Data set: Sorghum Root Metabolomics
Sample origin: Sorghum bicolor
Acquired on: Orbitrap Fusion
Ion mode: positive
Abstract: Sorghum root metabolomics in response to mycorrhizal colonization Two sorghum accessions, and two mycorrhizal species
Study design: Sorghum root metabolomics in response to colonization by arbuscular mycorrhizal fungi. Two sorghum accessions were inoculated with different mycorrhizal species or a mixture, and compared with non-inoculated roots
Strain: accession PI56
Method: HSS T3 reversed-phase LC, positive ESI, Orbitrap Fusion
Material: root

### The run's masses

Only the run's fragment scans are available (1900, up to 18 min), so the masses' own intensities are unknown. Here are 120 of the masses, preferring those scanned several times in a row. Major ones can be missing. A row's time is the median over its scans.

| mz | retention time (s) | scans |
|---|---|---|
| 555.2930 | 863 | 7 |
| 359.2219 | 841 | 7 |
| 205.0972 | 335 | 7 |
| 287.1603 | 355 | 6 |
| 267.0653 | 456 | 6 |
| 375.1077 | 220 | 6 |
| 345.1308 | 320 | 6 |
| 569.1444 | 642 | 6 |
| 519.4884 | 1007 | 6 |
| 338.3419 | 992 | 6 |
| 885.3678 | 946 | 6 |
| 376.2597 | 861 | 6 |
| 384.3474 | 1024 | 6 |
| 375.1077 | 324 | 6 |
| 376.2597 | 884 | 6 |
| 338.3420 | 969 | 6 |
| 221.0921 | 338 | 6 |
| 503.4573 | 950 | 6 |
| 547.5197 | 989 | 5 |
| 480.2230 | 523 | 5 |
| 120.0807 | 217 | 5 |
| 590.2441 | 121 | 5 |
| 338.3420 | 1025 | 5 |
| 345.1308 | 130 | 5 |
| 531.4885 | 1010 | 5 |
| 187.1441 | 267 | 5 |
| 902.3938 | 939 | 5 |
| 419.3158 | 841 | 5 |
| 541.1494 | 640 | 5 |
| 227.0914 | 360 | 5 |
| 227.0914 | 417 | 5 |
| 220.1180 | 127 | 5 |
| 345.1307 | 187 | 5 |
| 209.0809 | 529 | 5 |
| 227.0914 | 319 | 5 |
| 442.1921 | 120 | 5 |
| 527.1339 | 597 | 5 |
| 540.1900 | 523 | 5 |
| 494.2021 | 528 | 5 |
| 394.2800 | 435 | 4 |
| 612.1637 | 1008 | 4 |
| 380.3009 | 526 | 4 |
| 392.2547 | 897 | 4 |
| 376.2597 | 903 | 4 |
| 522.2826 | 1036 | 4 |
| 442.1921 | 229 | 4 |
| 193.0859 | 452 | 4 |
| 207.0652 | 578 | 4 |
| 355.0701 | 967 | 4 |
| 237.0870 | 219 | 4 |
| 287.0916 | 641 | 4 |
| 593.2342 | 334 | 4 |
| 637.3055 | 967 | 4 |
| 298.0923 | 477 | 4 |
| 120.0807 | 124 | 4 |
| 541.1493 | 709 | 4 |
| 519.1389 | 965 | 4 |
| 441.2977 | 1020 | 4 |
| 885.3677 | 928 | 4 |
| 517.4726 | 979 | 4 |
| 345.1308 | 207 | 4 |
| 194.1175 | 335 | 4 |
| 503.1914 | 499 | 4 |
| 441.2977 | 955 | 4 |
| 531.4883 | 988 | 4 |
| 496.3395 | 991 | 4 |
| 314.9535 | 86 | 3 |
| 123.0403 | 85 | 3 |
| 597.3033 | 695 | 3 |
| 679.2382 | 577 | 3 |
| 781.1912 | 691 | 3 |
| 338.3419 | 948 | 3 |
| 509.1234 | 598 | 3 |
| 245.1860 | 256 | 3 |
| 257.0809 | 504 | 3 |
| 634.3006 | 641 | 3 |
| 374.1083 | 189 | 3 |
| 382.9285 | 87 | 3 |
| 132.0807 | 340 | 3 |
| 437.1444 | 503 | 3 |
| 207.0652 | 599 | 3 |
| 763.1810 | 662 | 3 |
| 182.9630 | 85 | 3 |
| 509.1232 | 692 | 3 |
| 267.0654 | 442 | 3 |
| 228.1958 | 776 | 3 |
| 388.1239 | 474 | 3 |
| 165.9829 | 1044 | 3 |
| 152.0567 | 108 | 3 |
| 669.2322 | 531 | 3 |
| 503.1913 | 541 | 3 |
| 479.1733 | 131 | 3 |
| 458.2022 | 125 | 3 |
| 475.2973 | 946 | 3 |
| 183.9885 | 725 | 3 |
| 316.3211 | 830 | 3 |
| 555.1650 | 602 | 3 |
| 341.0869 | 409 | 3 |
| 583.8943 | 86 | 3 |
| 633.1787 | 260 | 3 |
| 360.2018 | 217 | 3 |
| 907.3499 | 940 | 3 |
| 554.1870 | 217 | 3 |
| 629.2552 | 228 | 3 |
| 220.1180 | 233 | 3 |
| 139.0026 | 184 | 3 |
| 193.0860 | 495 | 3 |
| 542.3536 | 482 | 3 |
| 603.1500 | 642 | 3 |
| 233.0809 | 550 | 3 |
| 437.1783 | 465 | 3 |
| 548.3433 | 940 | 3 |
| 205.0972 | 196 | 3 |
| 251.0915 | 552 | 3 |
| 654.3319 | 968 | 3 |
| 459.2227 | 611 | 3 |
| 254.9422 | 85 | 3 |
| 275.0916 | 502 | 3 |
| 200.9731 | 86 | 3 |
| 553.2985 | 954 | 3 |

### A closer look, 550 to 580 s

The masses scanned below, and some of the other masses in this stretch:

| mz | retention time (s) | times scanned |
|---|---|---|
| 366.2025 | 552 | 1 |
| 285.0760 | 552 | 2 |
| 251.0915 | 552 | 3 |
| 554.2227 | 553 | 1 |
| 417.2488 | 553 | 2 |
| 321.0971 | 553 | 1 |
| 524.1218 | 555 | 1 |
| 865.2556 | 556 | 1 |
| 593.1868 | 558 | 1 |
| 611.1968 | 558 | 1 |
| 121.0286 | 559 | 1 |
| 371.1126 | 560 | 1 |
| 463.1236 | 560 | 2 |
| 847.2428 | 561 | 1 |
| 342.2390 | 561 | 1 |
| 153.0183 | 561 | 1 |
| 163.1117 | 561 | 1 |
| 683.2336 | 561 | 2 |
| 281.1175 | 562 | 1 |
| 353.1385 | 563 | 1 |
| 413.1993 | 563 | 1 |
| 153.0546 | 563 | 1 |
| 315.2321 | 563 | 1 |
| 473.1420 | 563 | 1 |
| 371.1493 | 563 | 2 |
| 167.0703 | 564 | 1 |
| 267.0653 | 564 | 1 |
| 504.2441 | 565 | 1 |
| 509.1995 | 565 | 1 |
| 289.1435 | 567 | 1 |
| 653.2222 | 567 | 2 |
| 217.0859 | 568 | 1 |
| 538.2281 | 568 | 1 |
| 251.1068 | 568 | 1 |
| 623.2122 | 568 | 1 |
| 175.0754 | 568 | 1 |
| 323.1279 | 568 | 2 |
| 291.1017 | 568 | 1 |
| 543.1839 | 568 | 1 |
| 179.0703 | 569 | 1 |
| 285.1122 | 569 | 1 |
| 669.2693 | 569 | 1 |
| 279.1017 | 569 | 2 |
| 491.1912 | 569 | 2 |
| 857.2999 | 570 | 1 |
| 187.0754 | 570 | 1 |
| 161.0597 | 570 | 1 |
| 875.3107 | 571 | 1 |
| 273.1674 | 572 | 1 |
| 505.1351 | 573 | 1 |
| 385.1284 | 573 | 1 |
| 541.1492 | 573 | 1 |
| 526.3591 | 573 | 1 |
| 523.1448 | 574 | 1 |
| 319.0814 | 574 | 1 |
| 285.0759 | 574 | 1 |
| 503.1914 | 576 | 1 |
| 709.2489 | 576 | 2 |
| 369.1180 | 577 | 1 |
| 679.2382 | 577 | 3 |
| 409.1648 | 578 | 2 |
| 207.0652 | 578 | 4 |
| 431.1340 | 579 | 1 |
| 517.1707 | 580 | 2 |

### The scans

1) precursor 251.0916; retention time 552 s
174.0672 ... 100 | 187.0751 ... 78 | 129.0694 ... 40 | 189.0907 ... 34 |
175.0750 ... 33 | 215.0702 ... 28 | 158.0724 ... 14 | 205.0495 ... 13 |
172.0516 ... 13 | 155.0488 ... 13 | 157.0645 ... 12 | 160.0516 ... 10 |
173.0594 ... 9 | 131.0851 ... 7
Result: C13H15O5+; most likely C13H14O5 as [M+H]+. No structure assigned. (p = 0.98).
Assigned peaks:
  215.0702 C13H11O3+
  205.0495 C11H9O4+
  189.0907 C12H13O2+
  187.0751 C12H11O2+
  175.0750 C11H11O2+
  174.0672 C11H10O2+•
  173.0594 C11H9O2+
  172.0516 C11H8O2+•
  158.0724 C11H10O+•
  157.0645 C11H9O+
  155.0488 C11H7O+
  131.0851 C10H11+
  129.0694 C10H9+

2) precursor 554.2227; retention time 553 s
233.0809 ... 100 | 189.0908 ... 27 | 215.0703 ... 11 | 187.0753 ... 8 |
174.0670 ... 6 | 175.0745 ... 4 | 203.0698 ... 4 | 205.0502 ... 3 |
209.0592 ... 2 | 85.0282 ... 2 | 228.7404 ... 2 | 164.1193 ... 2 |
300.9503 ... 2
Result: C26H36NO12+; most likely C26H32O12 as [M+NH4]+. No structure assigned. (p = 0.98). Class: Lignan glycosides.
Assigned peaks:
  233.0809 C13H13O4+
  215.0703 C13H11O3+
  203.0698 C12H11O3+
  189.0908 C12H13O2+
  187.0753 C12H11O2+
  175.0745 C11H11O2+

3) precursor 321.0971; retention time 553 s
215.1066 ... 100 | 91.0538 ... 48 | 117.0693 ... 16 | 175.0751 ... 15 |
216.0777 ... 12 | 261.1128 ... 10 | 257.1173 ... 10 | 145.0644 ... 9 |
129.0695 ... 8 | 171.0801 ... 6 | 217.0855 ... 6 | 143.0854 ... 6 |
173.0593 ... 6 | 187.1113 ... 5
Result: Best ion formula, uncertain: C16H17O7+. (p = 0.52).
Assigned peaks:
  217.0855 C13H13O3+
  216.0777 C13H12O3+•
  215.1066 C14H15O2+
  187.1113 C13H15O+
  175.0751 C11H11O2+
  173.0593 C11H9O2+
  171.0801 C12H11O+
  145.0644 C10H9O+
  143.0854 C11H11+
  129.0695 C10H9+
  117.0693 C9H9+
  91.0538 C7H7+

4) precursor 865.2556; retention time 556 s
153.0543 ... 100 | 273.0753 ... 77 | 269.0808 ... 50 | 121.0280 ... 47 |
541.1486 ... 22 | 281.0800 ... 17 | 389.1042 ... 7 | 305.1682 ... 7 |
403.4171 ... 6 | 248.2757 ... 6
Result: Neutral losses: C12H20O10 to 541.1486. Fragments with one fitting formula: 153.0543 C8H9O3+. No confident formula. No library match.

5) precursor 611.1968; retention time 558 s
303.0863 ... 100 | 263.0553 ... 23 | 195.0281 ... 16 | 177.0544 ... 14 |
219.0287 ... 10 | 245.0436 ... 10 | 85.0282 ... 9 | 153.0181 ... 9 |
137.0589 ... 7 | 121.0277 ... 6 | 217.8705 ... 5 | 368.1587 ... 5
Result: Neohesperidin, COc1ccc(C2CC(=O)c3c(O)cc(OC4OC(CO)C(O)C(O)C4OC4OC(C)C(O)C(O)C4O)cc3O2)cc1O or a close isomer (C28H34O15, [M+H]+). (p = 0.95). Class: Flavonoids.
Assigned peaks:
  303.0863 C16H15O6+
  245.0436 C13H9O5+
  219.0287 C11H7O5+
  195.0281 C9H7O5+
  177.0544 C10H9O3+
  153.0181 C7H5O4+
  137.0589 C8H9O2+
  121.0277 C7H5O2+
  85.0282 C4H5O2+

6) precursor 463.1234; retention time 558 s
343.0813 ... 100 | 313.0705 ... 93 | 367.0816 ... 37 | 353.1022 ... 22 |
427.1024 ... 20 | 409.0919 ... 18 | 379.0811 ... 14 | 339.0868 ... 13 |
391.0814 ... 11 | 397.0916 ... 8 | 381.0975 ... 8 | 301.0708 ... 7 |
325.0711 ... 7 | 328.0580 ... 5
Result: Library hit: Isoscoparin; C22H22O11; [M+H]+; COc1cc(-c2cc(=O)c3c(O)c(C4OC(CO)C(O)C(O)C4O)c(O)cc3o2)ccc1O. The isomer Swertiajaponin (COc1cc2oc(-c3ccc(O)c(O)c3)cc(=O)c2c(O)c1C1OC(CO)C(O)C(O)C1O) fits about as well. Compound class: Flavonoids.
Assigned peaks:
  397.0916 C21H17O8+
  379.0811 C21H15O7+
  313.0705 C17H13O6+

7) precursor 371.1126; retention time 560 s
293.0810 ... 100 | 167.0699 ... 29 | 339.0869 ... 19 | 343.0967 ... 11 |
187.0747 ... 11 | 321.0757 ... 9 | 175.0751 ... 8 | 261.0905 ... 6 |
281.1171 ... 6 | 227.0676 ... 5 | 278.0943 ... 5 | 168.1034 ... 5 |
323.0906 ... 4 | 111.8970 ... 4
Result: C20H19O7+; most likely C20H18O7 as [M+H]+. No structure assigned. (p = 0.84).
Assigned peaks:
  323.0906 C19H15O5+
  321.0757 C19H13O5+
  293.0810 C18H13O4+
  281.1171 C18H17O3+
  261.0905 C18H13O2+
  187.0747 C12H11O2+
  175.0751 C11H11O2+
  167.0699 C9H11O3+

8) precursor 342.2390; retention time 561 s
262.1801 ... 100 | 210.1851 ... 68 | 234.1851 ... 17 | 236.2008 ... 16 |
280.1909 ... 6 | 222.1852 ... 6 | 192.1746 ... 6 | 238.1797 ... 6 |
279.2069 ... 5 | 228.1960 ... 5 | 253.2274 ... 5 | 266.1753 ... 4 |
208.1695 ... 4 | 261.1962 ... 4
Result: Tentative formulas, best first: C17H32N3O4+ 0.57. If right, neutral C17H31N3O4, [M+H]+. Under C17H32N3O4+: assigned product ions: 280.1909 C16H26NO3+, 262.1801 C16H24NO2+, 253.2274 C15H29N2O+, 238.1797 C14H24NO2+, 236.2008 C15H26NO+, 234.1851 C15H24NO+, 228.1960 C13H26NO2+, 222.1852 C14H24NO+, 210.1851 C13H24NO+, 208.1695 C13H22NO+, 192.1746 C13H22N+. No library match.

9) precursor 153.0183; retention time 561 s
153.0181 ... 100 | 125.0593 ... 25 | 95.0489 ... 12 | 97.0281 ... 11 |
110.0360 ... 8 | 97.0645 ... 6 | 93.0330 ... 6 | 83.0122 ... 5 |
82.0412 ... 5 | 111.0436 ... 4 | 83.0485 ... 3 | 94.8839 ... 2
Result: Best ion formula, uncertain: C7H5O4+. Possibly formed in the source.

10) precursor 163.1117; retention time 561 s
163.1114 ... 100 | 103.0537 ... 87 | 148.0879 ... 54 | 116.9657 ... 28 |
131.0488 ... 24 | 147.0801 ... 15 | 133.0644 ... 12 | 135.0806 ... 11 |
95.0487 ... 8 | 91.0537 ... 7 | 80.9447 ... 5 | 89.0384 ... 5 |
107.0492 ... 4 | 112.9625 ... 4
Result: The ion is C11H15O+. (p = 1.00).
Assigned peaks:
  163.1114 C11H15O+ (precursor)
  148.0879 C10H12O+•
  147.0801 C10H11O+
  135.0806 C9H11O+
  133.0644 C9H9O+
  107.0492 C7H7O+
  103.0537 C8H7+
  95.0487 C6H7O+
  91.0537 C7H7+
  89.0384 C7H5+

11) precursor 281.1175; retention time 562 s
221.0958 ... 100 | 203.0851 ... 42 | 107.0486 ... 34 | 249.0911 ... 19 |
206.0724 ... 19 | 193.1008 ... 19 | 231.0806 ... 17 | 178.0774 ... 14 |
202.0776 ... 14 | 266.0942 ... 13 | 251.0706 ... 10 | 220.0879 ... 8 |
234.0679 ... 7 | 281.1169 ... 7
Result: The ion is C18H17O3+. (p = 1.00).
Assigned peaks:
  281.1169 C18H17O3+ (precursor)
  249.0911 C17H13O2+
  231.0806 C17H11O+
  221.0958 C16H13O+
  206.0724 C15H10O+•
  203.0851 C16H11+
  202.0776 C16H10+•
  193.1008 C15H13+
  178.0774 C14H10+•
  107.0486 C7H7O+

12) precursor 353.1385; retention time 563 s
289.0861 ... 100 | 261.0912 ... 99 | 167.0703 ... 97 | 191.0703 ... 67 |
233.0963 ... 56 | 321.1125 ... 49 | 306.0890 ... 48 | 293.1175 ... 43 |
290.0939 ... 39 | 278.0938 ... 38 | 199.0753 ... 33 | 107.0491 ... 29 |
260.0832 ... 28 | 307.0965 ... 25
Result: The ion is C21H21O5+. (p = 1.00).
Assigned peaks:
  307.0965 C19H15O4+
  289.0861 C19H13O3+
  278.0938 C18H14O3+•
  261.0912 C18H13O2+
  260.0832 C18H12O2+•
  233.0963 C17H13O+
  199.0753 C13H11O2+
  191.0703 C11H11O3+
  167.0703 C9H11O3+
  107.0491 C7H7O+

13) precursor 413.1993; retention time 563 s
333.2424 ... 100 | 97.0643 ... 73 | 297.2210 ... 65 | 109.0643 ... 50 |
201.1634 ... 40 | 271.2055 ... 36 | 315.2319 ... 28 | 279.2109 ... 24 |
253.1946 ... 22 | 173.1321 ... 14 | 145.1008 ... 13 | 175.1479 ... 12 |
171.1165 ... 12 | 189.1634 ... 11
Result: C21H33O6S+; most likely C21H32O6S as [M+H]+. No structure assigned. (p = 0.99). Class: Steroids and steroid derivatives.
Assigned peaks:
  333.2424 C21H33O3+
  315.2319 C21H31O2+
  271.2055 C19H27O+
  253.1946 C19H25+
  201.1634 C15H21+
  189.1634 C14H21+
  175.1479 C13H19+
  173.1321 C13H17+
  171.1165 C13H15+
  145.1008 C11H13+
  109.0643 C7H9O+
  97.0643 C6H9O+

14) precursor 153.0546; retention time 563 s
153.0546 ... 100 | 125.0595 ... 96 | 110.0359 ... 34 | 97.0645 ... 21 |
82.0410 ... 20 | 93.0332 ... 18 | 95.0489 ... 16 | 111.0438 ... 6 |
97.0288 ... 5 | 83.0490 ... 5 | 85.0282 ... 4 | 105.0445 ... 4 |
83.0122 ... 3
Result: The ion is C8H9O3+. (p = 1.00).
Assigned peaks:
  153.0546 C8H9O3+ (precursor)
  125.0595 C7H9O2+
  111.0438 C6H7O2+
  110.0359 C6H6O2+•
  97.0645 C6H9O+
  97.0288 C5H5O2+
  95.0489 C6H7O+
  93.0332 C6H5O+
  85.0282 C4H5O2+
  83.0490 C5H7O+

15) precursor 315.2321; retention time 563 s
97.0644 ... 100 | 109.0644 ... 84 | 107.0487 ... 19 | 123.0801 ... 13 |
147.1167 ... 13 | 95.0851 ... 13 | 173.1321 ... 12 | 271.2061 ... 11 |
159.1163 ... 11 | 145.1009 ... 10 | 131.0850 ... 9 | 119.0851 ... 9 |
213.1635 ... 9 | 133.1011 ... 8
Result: The ion is C21H31O2+. (p = 1.00). Class: Steroids and steroid derivatives.
Assigned peaks:
  213.1635 C16H21+
  173.1321 C13H17+
  159.1163 C12H15+
  147.1167 C11H15+
  145.1009 C11H13+
  133.1011 C10H13+
  131.0850 C10H11+
  123.0801 C8H11O+
  119.0851 C9H11+
  109.0644 C7H9O+
  107.0487 C7H7O+
  97.0644 C6H9O+
  95.0851 C7H11+

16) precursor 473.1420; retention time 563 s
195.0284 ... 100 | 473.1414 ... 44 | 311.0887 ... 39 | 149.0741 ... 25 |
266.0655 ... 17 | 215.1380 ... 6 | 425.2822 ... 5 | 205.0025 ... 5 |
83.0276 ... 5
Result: C22H26NaO10+; most likely C22H26O10 as [M+Na]+. No structure assigned. (p = 0.80). Class: Flavonoids. Another ion of the same compound would help confirm this.
Assigned peaks:
  473.1414 C22H26NaO10+ (precursor)
  311.0887 C16H16NaO5+
  195.0284 C9H7O5+

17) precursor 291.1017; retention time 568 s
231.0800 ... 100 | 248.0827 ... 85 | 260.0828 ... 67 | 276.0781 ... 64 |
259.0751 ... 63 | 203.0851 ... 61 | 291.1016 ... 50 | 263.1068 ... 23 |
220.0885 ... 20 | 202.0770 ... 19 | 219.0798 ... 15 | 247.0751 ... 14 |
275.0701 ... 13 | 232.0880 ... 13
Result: The ion is C19H15O3+. (p = 1.00).
Assigned peaks:
  291.1016 C19H15O3+ (precursor)
  276.0781 C18H12O3+•
  275.0701 C18H11O3+
  263.1068 C18H15O2+
  260.0828 C18H12O2+•
  259.0751 C18H11O2+
  248.0827 C17H12O2+•
  247.0751 C17H11O2+
  232.0880 C17H12O+•
  231.0800 C17H11O+
  220.0885 C16H12O+•
  219.0798 C16H11O+
  203.0851 C16H11+
  202.0770 C16H10+•

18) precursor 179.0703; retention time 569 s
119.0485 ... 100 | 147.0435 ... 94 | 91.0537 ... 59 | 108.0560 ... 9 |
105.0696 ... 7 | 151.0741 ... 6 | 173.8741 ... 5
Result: The ion is C10H11O3+. (p = 1.00).
Assigned peaks:
  151.0741 C9H11O2+
  147.0435 C9H7O2+
  119.0485 C8H7O+
  105.0696 C8H9+
  91.0537 C7H7+

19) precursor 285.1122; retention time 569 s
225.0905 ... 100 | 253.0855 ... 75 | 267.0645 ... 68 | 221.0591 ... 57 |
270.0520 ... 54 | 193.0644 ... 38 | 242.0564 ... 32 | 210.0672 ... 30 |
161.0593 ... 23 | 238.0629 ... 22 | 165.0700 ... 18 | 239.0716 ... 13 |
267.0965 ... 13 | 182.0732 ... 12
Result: C17H17O4+; most likely C17H16O4 as [M+H]+. No structure assigned. (p = 0.73).
Assigned peaks:
  253.0855 C16H13O3+
  242.0564 C14H10O4+•
  225.0905 C15H13O2+
  221.0591 C15H9O2+
  210.0672 C14H10O2+•
  193.0644 C14H9O+
  165.0700 C13H9+
  161.0593 C10H9O2+

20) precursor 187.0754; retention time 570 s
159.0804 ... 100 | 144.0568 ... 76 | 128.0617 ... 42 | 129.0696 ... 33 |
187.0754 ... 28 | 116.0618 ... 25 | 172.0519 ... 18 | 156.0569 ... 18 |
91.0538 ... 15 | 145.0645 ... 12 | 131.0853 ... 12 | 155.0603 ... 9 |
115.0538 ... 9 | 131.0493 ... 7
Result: The ion is C12H11O2+. (p = 1.00).
Assigned peaks:
  187.0754 C12H11O2+ (precursor)
  172.0519 C11H8O2+•
  159.0804 C11H11O+
  156.0569 C11H8O+•
  145.0645 C10H9O+
  144.0568 C10H8O+•
  131.0853 C10H11+
  131.0493 C9H7O+
  129.0696 C10H9+
  128.0617 C10H8+•
  116.0618 C9H8+•
  115.0538 C9H7+
  91.0538 C7H7+

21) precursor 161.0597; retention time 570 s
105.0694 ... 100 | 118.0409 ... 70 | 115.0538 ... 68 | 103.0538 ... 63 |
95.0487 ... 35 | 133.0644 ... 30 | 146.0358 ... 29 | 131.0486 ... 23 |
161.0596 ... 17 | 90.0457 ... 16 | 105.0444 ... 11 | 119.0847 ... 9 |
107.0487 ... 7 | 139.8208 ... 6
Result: The ion is C10H9O2+. (p = 1.00).
Assigned peaks:
  161.0596 C10H9O2+ (precursor)
  146.0358 C9H6O2+•
  133.0644 C9H9O+
  131.0486 C9H7O+
  118.0409 C8H6O+•
  115.0538 C9H7+
  107.0487 C7H7O+
  105.0694 C8H9+
  103.0538 C8H7+
  95.0487 C6H7O+
  90.0457 C7H6+•

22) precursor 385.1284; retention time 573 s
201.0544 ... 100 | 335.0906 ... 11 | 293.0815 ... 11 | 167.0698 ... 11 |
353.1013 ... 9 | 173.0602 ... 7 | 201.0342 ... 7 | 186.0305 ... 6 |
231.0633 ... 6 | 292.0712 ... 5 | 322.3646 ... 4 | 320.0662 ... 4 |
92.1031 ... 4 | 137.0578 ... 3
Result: C21H21O7+; most likely C21H20O7 as [M+H]+. No structure assigned. (p = 0.70).
Assigned peaks:
  353.1013 C20H17O6+
  335.0906 C20H15O5+
  201.0544 C12H9O3+
  167.0698 C9H11O3+

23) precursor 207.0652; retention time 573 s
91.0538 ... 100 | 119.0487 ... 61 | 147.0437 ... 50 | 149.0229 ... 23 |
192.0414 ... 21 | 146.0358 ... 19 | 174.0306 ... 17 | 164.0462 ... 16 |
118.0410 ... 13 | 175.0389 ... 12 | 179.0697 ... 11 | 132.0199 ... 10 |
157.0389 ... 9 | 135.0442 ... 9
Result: The ion is C11H11O4+. (p = 1.00). Class: Cinnamic acids and derivatives.
Assigned peaks:
  192.0414 C10H8O4+•
  179.0697 C10H11O3+
  175.0389 C10H7O3+
  174.0306 C10H6O3+•
  164.0462 C9H8O3+•
  149.0229 C8H5O3+
  147.0437 C9H7O2+
  146.0358 C9H6O2+•
  135.0442 C8H7O2+
  119.0487 C8H7O+
  118.0410 C8H6O+•
  91.0538 C7H7+

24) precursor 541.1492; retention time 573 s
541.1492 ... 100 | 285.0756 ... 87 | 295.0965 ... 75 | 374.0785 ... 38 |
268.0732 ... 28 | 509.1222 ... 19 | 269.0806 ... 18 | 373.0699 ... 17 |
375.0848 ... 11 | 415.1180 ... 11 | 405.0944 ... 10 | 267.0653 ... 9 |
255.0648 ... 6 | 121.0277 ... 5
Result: Ion C23H27ClFN4O8+; neutral C23H26ClFN4O8, RDBE 12; structure open.
Assigned peaks:
  541.1492 C23H27ClFN4O8+ (precursor)
  509.1222 C22H23ClFN4O7+
  405.0944 C18H18ClN4O5+

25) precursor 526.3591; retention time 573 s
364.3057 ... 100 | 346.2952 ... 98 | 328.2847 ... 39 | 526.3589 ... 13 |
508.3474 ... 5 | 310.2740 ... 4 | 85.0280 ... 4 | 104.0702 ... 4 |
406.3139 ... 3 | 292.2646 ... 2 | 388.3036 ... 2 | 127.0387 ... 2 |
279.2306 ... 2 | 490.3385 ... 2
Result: C25H52NO10+; most likely C25H51NO10 as [M+H]+. No structure assigned. (p = 0.93). Class: Fatty Acyls.
Assigned peaks:
  526.3589 C25H52NO10+ (precursor)
  508.3474 C25H50NO9+
  364.3057 C19H42NO5+
  346.2952 C19H40NO4+
  104.0702 C4H10NO2+
  85.0280 C4H5O2+

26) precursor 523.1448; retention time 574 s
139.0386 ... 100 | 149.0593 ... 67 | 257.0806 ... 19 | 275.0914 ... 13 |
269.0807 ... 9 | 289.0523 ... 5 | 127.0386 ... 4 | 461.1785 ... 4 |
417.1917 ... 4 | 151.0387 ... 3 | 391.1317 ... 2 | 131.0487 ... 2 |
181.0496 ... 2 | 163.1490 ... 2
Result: C24H27O13+; most likely C24H26O13 as [M+H]+. No structure assigned. (p = 0.95). Class: Flavonoids.
Assigned peaks:
  275.0914 C15H15O5+
  269.0807 C16H13O4+
  257.0806 C15H13O4+
  149.0593 C9H9O2+
  139.0386 C7H7O3+
  127.0386 C6H7O3+
Candidates for C24H26O13 [M+H]+, with the chance of each:
  O=C(O)CC(=O)OCC1OC(Oc2cc(O)c3c(c2)OC(c2ccc(O)cc2)C(O)C3)C(O)C(O)C1O (in silico) 13%
  O=C(O)CC(=O)OCC1OC(OC2Cc3c(O)cc(O)cc3OC2c2ccc(O)cc2)C(O)C(O)C1O (in silico) 4%
  something else 83%

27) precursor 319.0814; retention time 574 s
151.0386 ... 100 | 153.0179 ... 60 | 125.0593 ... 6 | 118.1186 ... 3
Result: C16H15O7+; most likely C16H14O7 as [M+H]+. No structure assigned. (p = 1.00).
Assigned peaks:
  153.0179 C7H5O4+
  151.0386 C8H7O3+
  125.0593 C7H9O2+

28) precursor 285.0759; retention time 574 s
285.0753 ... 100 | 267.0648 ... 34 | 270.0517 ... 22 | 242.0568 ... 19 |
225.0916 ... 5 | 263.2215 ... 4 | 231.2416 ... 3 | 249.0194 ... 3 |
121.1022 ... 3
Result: The ion is C16H13O5+. (p = 1.00).
Assigned peaks:
  285.0753 C16H13O5+ (precursor)
  270.0517 C15H10O5+•
  267.0648 C16H11O4+
  242.0568 C14H10O4+•

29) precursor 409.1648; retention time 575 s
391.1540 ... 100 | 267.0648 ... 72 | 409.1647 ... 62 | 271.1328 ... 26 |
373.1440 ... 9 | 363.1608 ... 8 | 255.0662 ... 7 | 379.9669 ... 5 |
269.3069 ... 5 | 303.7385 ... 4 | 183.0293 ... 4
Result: The ion is C24H25O6+. (p = 0.99).
Assigned peaks:
  409.1647 C24H25O6+ (precursor)
  391.1540 C24H23O5+
  271.1328 C17H19O3+
  267.0648 C16H11O4+

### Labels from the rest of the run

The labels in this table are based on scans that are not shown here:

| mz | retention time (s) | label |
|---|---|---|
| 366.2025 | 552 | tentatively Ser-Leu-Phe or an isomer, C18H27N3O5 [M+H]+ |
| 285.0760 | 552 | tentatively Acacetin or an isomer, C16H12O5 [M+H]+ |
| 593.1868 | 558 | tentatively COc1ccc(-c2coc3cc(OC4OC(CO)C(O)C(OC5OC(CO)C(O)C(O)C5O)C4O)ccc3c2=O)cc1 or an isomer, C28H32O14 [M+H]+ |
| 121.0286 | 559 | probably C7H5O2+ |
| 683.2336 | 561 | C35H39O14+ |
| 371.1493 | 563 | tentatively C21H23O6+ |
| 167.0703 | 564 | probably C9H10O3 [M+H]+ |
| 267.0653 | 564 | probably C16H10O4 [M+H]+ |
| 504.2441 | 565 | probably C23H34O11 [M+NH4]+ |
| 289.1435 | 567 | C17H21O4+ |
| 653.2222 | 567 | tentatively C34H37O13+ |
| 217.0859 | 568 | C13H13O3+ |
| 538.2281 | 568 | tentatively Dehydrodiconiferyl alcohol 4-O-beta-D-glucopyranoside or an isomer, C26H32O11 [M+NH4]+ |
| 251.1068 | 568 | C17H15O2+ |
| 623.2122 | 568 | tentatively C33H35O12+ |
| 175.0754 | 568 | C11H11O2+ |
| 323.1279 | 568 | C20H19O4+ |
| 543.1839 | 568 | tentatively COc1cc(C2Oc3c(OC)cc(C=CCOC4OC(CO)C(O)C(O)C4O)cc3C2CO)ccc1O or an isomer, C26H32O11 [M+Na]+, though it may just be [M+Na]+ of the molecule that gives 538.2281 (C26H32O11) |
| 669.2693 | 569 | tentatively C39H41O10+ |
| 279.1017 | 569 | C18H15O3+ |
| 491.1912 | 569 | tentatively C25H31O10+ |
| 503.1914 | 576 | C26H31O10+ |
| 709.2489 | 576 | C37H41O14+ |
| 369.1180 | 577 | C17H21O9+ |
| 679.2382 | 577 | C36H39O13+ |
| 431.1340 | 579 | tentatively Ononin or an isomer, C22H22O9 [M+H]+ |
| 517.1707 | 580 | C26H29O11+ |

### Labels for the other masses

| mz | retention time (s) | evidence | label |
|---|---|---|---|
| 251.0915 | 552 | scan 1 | probably C13H14O5 [M+H]+ |
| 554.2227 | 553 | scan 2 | probably C26H32O12 [M+NH4]+ |
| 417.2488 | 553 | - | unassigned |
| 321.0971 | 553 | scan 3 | tentatively C16H17O7+ |
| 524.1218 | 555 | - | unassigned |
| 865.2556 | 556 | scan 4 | unassigned |
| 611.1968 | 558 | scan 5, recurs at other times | Neohesperidin or an isomer, C28H34O15 [M+H]+ (perhaps background, or a peak's tail) |
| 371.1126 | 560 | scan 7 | probably C20H18O7 [M+H]+ |
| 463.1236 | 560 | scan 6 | putatively Isoscoparin or an isomer, C22H22O11 [M+H]+ |
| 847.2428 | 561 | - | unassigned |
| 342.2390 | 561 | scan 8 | unassigned |
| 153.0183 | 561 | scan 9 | tentatively C7H5O4+ |
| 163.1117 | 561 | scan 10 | C11H15O+ |
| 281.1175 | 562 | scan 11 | C18H17O3+ |
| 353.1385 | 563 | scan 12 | C21H21O5+ |
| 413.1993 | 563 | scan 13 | probably C21H32O6S [M+H]+ |
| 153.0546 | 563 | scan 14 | C8H9O3+ |
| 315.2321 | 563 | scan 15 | C21H31O2+ |
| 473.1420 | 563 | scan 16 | probably C22H26O10 [M+Na]+ |
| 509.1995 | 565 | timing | probably [M+Na]+ of the molecule that gives 504.2441 (C23H34O11) |
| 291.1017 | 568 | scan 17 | C19H15O3+ |
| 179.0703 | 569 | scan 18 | C10H11O3+ |
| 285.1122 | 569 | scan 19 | probably C17H16O4 [M+H]+ |
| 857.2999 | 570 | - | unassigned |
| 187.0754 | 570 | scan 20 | C12H11O2+ |
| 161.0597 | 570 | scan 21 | C10H9O2+ |
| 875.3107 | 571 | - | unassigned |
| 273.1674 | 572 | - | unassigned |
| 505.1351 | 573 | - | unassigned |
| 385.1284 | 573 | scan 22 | probably C21H20O7 [M+H]+ |
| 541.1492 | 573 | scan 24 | C23H27ClFN4O8+ |
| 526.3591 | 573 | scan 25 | probably C25H51NO10 [M+H]+ |
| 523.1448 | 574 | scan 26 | probably C24H26O13 [M+H]+ |
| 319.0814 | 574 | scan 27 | probably C16H14O7 [M+H]+ |
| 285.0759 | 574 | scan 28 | C16H13O5+ |
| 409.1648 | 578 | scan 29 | C24H25O6+ |
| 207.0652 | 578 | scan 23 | C11H11O4+ |

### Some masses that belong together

- At 565 s, 2 masses probably come from one molecule, C23H34O11: 504.2441 [M+NH4]+ and 509.1995 [M+Na]+.